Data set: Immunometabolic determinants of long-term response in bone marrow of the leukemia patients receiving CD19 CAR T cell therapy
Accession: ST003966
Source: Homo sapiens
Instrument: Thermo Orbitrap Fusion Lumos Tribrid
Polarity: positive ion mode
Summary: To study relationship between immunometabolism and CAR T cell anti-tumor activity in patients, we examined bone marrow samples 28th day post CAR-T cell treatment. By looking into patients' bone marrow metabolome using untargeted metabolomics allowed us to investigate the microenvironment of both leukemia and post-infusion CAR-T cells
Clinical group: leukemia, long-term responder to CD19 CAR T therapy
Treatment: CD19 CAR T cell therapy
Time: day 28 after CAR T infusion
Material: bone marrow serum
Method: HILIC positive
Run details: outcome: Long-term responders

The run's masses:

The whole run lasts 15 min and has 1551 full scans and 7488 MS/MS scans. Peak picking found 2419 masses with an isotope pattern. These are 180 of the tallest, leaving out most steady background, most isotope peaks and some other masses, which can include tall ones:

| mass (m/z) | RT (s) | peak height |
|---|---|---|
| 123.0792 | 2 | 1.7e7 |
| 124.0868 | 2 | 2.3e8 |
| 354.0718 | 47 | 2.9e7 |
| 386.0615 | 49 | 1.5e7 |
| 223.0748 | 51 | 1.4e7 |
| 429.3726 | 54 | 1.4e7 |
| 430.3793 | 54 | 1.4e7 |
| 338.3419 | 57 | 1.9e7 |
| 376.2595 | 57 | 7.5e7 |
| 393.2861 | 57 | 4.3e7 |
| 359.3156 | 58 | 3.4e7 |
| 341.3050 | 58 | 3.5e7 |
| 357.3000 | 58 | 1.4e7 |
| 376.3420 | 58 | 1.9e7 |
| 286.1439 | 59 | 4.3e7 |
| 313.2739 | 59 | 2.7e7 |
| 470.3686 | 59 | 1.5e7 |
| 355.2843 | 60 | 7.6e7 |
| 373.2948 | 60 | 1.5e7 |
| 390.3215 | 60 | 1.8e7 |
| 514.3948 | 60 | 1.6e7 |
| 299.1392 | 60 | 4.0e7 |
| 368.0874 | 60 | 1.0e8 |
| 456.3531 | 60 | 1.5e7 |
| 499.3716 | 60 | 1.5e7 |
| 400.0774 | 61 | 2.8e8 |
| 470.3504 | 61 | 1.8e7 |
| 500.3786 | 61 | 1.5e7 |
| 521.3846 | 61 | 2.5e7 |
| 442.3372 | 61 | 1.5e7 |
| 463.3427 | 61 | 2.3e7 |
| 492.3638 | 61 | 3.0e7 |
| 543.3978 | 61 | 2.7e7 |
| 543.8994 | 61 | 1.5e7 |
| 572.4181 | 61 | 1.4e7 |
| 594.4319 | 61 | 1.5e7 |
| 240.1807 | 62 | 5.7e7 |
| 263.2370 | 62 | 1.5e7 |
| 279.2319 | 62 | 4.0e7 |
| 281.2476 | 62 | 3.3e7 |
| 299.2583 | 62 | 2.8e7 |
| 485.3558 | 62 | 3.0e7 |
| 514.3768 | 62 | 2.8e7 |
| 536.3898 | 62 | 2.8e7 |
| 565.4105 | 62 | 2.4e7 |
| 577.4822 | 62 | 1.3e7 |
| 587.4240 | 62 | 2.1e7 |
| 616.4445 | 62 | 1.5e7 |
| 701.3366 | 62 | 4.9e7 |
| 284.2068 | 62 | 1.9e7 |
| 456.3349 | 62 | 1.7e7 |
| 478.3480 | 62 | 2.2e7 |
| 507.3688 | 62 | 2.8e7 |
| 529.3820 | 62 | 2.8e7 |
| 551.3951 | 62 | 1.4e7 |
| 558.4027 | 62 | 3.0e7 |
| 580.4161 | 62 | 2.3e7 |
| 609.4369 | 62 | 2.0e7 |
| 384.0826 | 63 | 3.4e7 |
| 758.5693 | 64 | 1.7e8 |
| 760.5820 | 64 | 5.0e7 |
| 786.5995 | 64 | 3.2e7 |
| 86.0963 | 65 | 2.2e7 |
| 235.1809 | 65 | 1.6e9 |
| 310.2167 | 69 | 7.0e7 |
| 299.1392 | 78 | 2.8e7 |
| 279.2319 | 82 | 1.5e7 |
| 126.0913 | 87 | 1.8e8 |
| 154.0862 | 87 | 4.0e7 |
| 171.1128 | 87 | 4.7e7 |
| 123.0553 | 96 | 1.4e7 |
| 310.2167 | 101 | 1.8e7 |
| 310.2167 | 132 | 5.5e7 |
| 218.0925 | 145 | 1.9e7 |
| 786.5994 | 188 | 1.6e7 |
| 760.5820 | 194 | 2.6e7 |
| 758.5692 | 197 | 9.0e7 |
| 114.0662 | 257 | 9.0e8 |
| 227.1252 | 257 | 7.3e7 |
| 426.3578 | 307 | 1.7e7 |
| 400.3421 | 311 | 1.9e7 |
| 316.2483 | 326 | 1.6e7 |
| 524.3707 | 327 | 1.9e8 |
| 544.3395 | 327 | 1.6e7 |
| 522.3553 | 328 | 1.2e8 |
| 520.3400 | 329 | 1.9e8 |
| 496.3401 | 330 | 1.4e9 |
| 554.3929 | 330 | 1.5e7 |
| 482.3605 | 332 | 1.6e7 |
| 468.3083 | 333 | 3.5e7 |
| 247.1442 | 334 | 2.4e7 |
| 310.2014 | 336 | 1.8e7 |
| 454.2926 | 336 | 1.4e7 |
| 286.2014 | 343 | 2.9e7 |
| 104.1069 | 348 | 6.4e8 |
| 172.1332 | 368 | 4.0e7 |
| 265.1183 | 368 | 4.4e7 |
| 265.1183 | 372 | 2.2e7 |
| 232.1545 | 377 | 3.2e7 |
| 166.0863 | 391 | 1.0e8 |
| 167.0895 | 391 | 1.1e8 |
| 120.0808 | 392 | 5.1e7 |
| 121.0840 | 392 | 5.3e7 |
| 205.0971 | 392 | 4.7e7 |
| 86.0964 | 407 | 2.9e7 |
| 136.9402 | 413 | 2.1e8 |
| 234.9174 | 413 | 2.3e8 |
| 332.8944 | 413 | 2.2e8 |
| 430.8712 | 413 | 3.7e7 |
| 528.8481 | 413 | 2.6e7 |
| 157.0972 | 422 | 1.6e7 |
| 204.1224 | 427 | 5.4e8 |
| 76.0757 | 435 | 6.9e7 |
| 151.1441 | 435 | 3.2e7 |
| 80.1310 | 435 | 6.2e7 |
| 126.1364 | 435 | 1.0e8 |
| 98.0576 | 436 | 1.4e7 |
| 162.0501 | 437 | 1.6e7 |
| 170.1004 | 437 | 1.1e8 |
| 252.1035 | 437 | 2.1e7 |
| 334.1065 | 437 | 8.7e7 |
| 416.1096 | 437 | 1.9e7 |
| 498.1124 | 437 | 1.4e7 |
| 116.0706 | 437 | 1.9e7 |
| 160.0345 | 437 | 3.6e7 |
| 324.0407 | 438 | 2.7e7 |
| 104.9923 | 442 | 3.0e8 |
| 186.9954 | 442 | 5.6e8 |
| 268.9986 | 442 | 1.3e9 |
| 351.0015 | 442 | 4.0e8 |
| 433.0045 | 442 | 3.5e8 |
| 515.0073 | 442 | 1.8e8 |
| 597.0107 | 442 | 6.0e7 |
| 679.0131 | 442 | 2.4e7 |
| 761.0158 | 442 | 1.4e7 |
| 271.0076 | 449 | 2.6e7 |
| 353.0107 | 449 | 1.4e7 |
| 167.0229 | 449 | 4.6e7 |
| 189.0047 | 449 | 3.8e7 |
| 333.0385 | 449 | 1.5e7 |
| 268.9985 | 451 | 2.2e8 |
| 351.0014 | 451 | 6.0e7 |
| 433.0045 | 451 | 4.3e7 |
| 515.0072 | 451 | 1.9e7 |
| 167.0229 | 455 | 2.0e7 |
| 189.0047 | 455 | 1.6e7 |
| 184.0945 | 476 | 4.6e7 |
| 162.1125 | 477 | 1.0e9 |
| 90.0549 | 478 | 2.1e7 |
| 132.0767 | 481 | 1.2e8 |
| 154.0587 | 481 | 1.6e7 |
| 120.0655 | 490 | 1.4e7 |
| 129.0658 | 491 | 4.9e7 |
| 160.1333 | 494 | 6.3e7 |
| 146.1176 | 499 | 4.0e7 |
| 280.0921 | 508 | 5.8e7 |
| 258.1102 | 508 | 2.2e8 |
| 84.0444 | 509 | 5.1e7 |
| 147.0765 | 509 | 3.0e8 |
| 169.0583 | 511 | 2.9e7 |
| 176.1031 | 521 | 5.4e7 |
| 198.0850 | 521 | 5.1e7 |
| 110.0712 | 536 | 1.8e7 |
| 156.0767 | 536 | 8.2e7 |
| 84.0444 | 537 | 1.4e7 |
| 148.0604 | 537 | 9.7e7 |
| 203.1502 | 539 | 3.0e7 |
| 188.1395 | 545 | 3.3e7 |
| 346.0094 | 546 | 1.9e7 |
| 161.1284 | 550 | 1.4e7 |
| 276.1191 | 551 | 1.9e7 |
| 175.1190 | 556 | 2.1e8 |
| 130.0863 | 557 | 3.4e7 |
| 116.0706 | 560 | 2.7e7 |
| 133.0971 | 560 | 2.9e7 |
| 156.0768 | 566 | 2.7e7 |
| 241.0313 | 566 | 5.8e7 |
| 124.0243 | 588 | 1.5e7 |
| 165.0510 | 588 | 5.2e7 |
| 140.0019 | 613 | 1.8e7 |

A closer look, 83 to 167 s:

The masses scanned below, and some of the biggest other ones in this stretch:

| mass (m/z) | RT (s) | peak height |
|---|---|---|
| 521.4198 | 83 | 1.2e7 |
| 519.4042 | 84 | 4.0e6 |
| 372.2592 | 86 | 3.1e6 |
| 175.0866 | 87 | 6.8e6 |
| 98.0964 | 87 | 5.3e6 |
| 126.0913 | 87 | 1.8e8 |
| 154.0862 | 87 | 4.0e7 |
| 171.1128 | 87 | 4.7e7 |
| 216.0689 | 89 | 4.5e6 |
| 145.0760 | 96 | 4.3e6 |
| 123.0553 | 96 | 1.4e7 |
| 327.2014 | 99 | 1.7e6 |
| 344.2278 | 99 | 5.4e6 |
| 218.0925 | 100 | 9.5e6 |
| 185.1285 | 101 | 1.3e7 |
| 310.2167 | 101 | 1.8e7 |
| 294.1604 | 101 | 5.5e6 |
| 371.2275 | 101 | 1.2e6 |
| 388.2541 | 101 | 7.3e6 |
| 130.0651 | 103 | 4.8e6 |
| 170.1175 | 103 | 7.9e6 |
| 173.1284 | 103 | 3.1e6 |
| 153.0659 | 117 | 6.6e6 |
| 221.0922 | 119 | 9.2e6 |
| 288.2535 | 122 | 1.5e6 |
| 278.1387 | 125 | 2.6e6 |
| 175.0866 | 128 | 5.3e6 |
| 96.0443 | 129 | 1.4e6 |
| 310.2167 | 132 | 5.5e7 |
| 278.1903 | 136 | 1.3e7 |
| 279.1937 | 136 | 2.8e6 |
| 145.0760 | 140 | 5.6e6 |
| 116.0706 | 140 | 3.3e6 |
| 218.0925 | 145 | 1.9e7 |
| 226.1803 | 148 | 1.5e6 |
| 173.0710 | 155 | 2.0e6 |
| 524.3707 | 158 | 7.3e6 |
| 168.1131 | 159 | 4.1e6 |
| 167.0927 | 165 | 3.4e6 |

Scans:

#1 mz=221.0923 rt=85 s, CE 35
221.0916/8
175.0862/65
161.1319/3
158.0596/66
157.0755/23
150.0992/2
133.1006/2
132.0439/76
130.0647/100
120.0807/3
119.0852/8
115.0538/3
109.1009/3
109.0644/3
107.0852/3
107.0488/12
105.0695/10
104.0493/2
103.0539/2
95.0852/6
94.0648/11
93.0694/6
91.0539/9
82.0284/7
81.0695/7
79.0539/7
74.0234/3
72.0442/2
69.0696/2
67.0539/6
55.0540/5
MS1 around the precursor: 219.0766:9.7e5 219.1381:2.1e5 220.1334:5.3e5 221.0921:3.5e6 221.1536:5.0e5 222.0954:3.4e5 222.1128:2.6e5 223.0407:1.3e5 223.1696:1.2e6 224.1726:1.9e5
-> Ion C11H13N2O3+, likely [M+H]+ of C11H12N2O3; structure open.
Candidates for C11H12N2O3 [M+H]+, with the chance of each:
Oxindolylalanine, NC(CC1C(=O)Nc2ccccc21)C(=O)O 0.47
O=C(O)C1CC2c3ccccc3NOC2N1 0.07
O=C(O)C1CC2(O)c3ccccc3NC2N1 0.04
O=C(O)C1NC2Nc3ccccc3C2C1O 0.04
not listed 0.38
Annotated peaks:
55.0540 = C4H7+
67.0539 = C5H7+
79.0539 = C6H7+
81.0695 = C6H9+
82.0284 = C4H4NO+
91.0539 = C7H7+
93.0694 = C7H9+
94.0648 = C6H8N+
95.0852 = C7H11+
105.0695 = C8H9+
107.0488 = C7H7O+
119.0852 = C9H11+
130.0647 = C9H8N+ (loss of C2H5NO3)
132.0439 = C8H6NO+ (loss of C3H7NO2)
157.0755 = C10H9N2+ (loss of CH2O2 + H2O)
158.0596 = C10H8NO+ (loss of CH5NO2)
175.0862 = C10H11N2O+ (loss of CH2O2)
221.0916 = C11H13N2O3+ (precursor)

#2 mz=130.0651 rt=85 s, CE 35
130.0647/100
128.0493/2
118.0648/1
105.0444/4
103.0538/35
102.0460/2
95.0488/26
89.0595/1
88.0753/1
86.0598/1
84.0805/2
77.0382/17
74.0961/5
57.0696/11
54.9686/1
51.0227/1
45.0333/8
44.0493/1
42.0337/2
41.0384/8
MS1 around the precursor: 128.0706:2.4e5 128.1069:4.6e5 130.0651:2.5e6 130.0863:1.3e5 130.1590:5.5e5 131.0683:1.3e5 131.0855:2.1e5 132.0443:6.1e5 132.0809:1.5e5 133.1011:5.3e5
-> Composition C9H8N+; not identified further.
Annotated peaks:
41.0384 = C3H5+ (loss of C6H3N)
42.0337 = C2H4N+ (loss of C7H4)
77.0382 = C6H5+ (loss of C3H3N)
103.0538 = C8H7+ (loss of HCN)
130.0647 = C9H8N+ (precursor)

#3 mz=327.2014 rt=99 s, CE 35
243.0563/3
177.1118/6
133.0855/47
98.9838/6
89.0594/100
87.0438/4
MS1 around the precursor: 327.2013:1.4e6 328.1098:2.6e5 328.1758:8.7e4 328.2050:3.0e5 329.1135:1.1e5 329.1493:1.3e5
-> [M+H]+ of C14H30O8, probably heptaethylene glycol, OCCOCCOCCOCCOCCOCCOCCO.
Candidates for C14H30O8 [M+H]+, with the chance of each:
heptaethylene glycol, OCCOCCOCCOCCOCCOCCOCCO 0.76
not listed 0.24
Annotated peaks:
87.0438 = C4H7O2+
89.0594 = C4H9O2+ (*CCOCCO)
133.0855 = C6H13O3+ (*CCOCCOCCO)
177.1118 = C8H17O4+ (*CCOCCOCCOCCO)

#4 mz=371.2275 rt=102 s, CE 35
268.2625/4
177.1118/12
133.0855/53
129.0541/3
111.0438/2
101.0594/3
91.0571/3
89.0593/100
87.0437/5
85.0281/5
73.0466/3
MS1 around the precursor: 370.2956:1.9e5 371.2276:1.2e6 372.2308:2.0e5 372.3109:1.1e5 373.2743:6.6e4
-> Tentatively Octaethylene glycol, OCCOCCOCCOCCOCCOCCOCCOCCO (C16H34O9, [M+H]+). Class: Organooxygen compounds.
Candidates for C16H34O9 [M+H]+, with the chance of each:
Octaethylene glycol, OCCOCCOCCOCCOCCOCCOCCOCCO 0.65
not listed 0.35
Annotated peaks:
85.0281 = C4H5O2+
87.0437 = C4H7O2+
89.0593 = C4H9O2+
133.0855 = C6H13O3+
177.1118 = C8H17O4+

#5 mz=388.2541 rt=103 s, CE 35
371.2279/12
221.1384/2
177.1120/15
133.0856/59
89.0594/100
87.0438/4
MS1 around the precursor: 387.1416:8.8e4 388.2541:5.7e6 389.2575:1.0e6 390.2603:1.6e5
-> Appears at about the same time as scan 4, and the two masses fit one molecule, C16H34O9, as [M+H]+ there and [M+NH4]+ here. Tentatively Octaethylene glycol, OCCOCCOCCOCCOCCOCCOCCOCCO (C16H34O9, [M+NH4]+). Class: Organooxygen compounds.
Candidates for C16H34O9 [M+NH4]+, with the chance of each:
Octaethylene glycol, OCCOCCOCCOCCOCCOCCOCCOCCO 0.62
not listed 0.38
Annotated peaks:
89.0594 = C4H9O2+
133.0856 = C6H13O3+
177.1120 = C8H17O4+

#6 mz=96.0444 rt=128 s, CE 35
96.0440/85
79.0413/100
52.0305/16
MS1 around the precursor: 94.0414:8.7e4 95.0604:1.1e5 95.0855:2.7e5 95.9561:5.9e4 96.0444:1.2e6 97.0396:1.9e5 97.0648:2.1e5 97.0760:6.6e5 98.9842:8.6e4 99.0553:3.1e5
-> [M+H]+ of C5H5NO, probably Pyridine-N-oxide, [O-][n+]1ccccc1. Class: Pyridines and derivatives.
Candidates for C5H5NO [M+H]+, with the chance of each:
Pyridine-N-oxide, [O-][n+]1ccccc1 0.75
N-cyclopent-2-yn-1-ylidenehydroxylamine, ON=C1C#CCC1 0.10
not listed 0.15
Annotated peaks:
79.0413 = C5H5N+•
96.0440 = C5H6NO+ (precursor)

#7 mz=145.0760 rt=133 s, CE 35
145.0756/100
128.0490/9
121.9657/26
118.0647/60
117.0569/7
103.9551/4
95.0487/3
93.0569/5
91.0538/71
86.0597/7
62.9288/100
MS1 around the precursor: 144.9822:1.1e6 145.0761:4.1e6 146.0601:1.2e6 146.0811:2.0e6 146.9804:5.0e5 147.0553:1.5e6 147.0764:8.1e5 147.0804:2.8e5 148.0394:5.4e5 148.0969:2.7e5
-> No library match. No formula scored well. Mass differences fit HCN to 118.0647. Small ions: 128.0490 C9H6N+, 118.0647 C8H8N+, 91.0538 C7H7+. Possible markers: 91.0538 (benzyl or tropylium).

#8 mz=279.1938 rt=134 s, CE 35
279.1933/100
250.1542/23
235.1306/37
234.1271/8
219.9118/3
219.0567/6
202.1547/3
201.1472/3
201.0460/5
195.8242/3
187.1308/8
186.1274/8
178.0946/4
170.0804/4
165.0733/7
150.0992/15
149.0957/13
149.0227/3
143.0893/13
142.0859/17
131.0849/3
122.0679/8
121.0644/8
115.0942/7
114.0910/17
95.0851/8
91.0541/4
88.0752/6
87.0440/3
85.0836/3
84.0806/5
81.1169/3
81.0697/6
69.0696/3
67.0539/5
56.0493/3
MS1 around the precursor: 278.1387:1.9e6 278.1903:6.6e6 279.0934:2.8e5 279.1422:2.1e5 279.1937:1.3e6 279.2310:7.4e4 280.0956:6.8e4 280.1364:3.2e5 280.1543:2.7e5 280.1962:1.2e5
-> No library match. No formula scored well. Small ions: 149.0957 C10H13O+, 131.0849 C10H11+, 121.0644 C8H9O+, 114.0910 C6H12NO+, 95.0851 C7H11+, 91.0541 C7H7+, 88.0752 C4H10NO+, 87.0440 C4H7O2+, 84.0806 C5H10N+, 81.0697 C6H9+, 69.0696 C5H9+, 67.0539 C5H7+, 56.0493 C3H6N+.

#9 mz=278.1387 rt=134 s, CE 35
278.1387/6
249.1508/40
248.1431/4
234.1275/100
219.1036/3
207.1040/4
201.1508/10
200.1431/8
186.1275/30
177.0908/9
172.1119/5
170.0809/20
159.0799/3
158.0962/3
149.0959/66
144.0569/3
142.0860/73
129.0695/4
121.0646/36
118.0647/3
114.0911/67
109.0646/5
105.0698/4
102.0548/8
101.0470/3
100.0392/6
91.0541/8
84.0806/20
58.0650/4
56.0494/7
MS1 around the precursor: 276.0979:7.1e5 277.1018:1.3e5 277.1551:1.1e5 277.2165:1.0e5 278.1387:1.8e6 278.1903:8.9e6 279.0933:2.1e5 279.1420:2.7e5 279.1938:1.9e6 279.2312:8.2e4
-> Ion C15H20NO4+, likely [M+H]+ of C15H19NO4; structure open. The spectrum may be mixed.
Annotated peaks:
56.0494 = C3H6N+
58.0650 = C3H8N+
84.0806 = C5H10N+
91.0541 = C7H7+
100.0392 = C4H6NO2+
102.0548 = C4H8NO2+
109.0646 = C7H9O+
114.0911 = C6H12NO+
121.0646 = C8H9O+
129.0695 = C10H9+
142.0860 = C7H12NO2+
149.0959 = C10H13O+
170.0809 = C8H12NO3+
172.1119 = C12H14N+
177.0908 = C11H13O2+
186.1275 = C13H16N+ (loss of C2H4O4)
200.1431 = C14H18N+ (loss of CH2O4)
278.1387 = C15H20NO4+ (precursor)

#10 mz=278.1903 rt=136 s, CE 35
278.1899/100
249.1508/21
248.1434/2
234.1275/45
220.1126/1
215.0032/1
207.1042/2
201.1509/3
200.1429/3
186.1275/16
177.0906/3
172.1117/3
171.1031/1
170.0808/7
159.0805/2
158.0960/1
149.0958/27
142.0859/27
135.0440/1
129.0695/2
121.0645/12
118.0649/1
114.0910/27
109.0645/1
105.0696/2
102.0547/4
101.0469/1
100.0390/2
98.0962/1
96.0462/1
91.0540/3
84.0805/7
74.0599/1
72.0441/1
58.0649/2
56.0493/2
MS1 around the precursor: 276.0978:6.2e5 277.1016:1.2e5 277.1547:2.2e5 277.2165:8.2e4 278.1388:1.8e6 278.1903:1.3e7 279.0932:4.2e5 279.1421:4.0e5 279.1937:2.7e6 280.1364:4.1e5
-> Tentative composition C20H24N+. This spectrum alone may not be enough to confirm it.

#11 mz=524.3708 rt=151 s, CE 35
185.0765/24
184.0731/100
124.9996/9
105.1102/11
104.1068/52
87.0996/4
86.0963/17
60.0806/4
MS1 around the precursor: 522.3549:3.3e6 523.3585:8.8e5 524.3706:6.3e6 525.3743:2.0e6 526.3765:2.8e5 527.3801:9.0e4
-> Lipid: LPC 18:0 (C26H54NO7P, [M+H]+).
Annotated peaks:
60.0806 = C3H10N+
86.0963 = C5H12N+
104.1068 = C5H14NO+
124.9996 = C2H6O4P+
184.0731 = C5H15NO4P+

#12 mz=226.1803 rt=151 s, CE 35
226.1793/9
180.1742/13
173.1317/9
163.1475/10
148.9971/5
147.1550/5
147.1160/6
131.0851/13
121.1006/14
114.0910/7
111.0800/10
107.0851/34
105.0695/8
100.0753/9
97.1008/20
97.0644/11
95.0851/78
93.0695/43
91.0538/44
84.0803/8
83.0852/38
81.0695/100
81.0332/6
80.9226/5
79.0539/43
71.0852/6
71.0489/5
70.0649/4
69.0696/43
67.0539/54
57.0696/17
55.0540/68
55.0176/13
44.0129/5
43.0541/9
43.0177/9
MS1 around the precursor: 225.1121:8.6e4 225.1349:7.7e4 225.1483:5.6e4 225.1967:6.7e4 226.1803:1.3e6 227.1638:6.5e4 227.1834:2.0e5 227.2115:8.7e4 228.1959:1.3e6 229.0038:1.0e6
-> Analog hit: FA 13:1;O2 | [M+H-H2O]+ | delta -0.9840 | +HN -O. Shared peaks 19, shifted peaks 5. That gives C13H24NO2+. The link is tentative.
Annotated peaks:
55.0176 = C3H3O+
55.0540 = C4H7+
57.0696 = C4H9+
67.0539 = C5H7+
69.0696 = C5H9+
70.0649 = C4H8N+
71.0489 = C4H7O+
71.0852 = C5H11+
79.0539 = C6H7+
81.0695 = C6H9+
83.0852 = C6H11+
84.0803 = C5H10N+
93.0695 = C7H9+
95.0851 = C7H11+
97.0644 = C6H9O+
97.1008 = C7H13+
100.0753 = C5H10NO+
107.0851 = C8H11+
111.0800 = C7H11O+
114.0910 = C6H12NO+
121.1006 = C9H13+
163.1475 = C12H19+ (loss of CH5NO2)
180.1742 = C12H22N+ (loss of CH2O2)
226.1793 = C13H24NO2+ (precursor)

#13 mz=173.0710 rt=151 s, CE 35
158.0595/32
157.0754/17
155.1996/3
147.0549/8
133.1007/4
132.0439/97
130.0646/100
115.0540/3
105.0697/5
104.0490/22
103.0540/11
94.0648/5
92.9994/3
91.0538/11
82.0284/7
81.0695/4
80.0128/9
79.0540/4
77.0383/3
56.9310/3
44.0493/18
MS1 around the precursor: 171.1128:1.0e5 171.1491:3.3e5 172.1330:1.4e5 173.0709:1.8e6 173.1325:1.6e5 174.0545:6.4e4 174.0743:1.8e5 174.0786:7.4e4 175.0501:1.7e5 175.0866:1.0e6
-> Composition C10H9N2O+; not identified further.
Annotated peaks:
79.0540 = C6H7+ (loss of C4H2N2O)
80.0128 = C4H2NO+ (loss of C6H7N)
82.0284 = C4H4NO+ (loss of C6H5N)
91.0538 = C7H7+ (loss of C3H2N2O)
103.0540 = C8H7+ (loss of C2H2N2O)
104.0490 = C7H6N+ (loss of C3H3NO)
105.0697 = C8H9+ (loss of C2N2O)
130.0646 = C9H8N+ (loss of HNCO)
132.0439 = C8H6NO+ (loss of C2H3N)
147.0549 = C8H7N2O+ (loss of C2H2)

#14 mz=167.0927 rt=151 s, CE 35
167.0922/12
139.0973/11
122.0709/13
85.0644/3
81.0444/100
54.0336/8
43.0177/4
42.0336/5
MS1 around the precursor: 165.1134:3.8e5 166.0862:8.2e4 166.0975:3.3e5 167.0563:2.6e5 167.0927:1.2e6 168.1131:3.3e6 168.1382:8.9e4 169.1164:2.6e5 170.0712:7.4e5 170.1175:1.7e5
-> Composition C7H11N4O+; not identified further.
Annotated peaks:
42.0336 = C2H4N+
54.0336 = C3H4N+
81.0444 = C4H5N2+ (loss of C3H6N2O)
122.0709 = C6H8N3+ (loss of CH3NO)
139.0973 = C6H11N4+ (loss of CO)
167.0922 = C7H11N4O+ (precursor)

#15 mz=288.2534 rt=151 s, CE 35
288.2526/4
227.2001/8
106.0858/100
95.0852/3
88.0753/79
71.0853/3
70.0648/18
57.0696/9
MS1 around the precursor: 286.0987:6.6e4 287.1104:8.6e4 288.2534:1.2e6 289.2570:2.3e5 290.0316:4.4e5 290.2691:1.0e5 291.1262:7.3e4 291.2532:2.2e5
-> Level 2: Lauryl diethanolamide | C16H33NO3 | [M+H]+ | OCCN(CCO)C(=O)CCCCCCCCCCC Chain isomers are possible.
Annotated peaks:
57.0696 = C4H9+
70.0648 = C4H8N+
71.0853 = C5H11+
88.0753 = C4H10NO+
95.0852 = C7H11+
106.0858 = C4H12NO2+
227.2001 = C14H27O2+ (loss of C2H7NO)
288.2526 = C16H34NO3+ (precursor)

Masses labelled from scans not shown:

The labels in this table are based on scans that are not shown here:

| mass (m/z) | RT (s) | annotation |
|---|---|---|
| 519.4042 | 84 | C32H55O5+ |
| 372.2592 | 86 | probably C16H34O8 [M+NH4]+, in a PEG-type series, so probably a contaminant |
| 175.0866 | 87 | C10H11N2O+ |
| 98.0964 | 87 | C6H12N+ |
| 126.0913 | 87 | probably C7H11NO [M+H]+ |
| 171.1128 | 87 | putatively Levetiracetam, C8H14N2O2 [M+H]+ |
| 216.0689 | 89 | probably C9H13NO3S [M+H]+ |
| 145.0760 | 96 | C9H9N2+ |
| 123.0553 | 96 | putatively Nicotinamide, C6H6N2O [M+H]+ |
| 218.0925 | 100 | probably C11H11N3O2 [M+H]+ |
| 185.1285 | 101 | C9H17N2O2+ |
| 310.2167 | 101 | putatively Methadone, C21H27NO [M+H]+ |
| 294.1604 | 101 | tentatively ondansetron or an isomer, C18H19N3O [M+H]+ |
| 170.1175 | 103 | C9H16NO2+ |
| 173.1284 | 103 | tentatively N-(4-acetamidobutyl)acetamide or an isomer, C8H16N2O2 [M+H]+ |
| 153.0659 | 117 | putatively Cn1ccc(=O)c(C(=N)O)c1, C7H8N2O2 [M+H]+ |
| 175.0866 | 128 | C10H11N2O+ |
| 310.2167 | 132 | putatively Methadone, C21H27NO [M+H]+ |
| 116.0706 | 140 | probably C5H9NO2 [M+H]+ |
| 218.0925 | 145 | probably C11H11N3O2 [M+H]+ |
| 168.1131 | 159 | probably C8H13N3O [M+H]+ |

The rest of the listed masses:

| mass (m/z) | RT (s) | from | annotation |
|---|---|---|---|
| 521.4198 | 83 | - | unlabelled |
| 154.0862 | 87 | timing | probably [M+H-NH3]+ of the molecule that gives 171.1128 (putatively Levetiracetam) |
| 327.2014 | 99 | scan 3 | likely heptaethylene glycol, C14H30O8 [M+H]+, usually a lab contaminant |
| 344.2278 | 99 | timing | probably [M+NH4]+ of the molecule that gives 327.2014 (likely heptaethylene glycol), usually a lab contaminant |
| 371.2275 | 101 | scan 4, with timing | probably [M+H]+ of the molecule that gives 388.2541 (tentatively Octaethylene glycol), usually a lab contaminant |
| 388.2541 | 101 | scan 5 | tentatively Octaethylene glycol, C16H34O9 [M+NH4]+, usually a lab contaminant |
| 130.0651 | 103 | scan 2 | C9H8N+ |
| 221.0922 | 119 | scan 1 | probably C11H12N2O3 [M+H]+ |
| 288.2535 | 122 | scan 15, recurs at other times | putatively Lauryl diethanolamide or an isomer, C16H33NO3 [M+H]+, usually a lab contaminant (perhaps background, or a peak's tail) |
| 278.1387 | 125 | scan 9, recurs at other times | probably C15H19NO4 [M+H]+ (the spectrum may be mixed) (perhaps background, or a peak's tail) |
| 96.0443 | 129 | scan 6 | likely Pyridine-N-oxide, C5H5NO [M+H]+ |
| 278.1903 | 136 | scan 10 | tentatively C20H24N+ |
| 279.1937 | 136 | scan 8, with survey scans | probably an isotope peak of 278.1903 |
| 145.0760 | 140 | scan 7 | unlabelled |
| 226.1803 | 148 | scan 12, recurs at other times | C13H24NO2+ (perhaps background, or a peak's tail) |
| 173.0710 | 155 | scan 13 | C10H9N2O+ |
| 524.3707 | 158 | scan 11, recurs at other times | LPC 18:0, C26H54NO7P [M+H]+ (perhaps background, or a peak's tail) |
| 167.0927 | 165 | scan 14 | C7H11N4O+ |

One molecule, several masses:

- At 87 s, 2 masses probably come from one molecule, putatively Levetiracetam (C8H14N2O2): 171.1128 [M+H]+ and 154.0862 [M+H-NH3]+.
- At 99 s, 2 masses probably come from one molecule, likely heptaethylene glycol (C14H30O8), usually a lab contaminant: 327.2014 [M+H]+ and 344.2278 [M+NH4]+.
- At 101 s, 2 masses probably come from one molecule, tentatively Octaethylene glycol (C16H34O9), usually a lab contaminant: 388.2541 [M+NH4]+ and 371.2275 [M+H]+.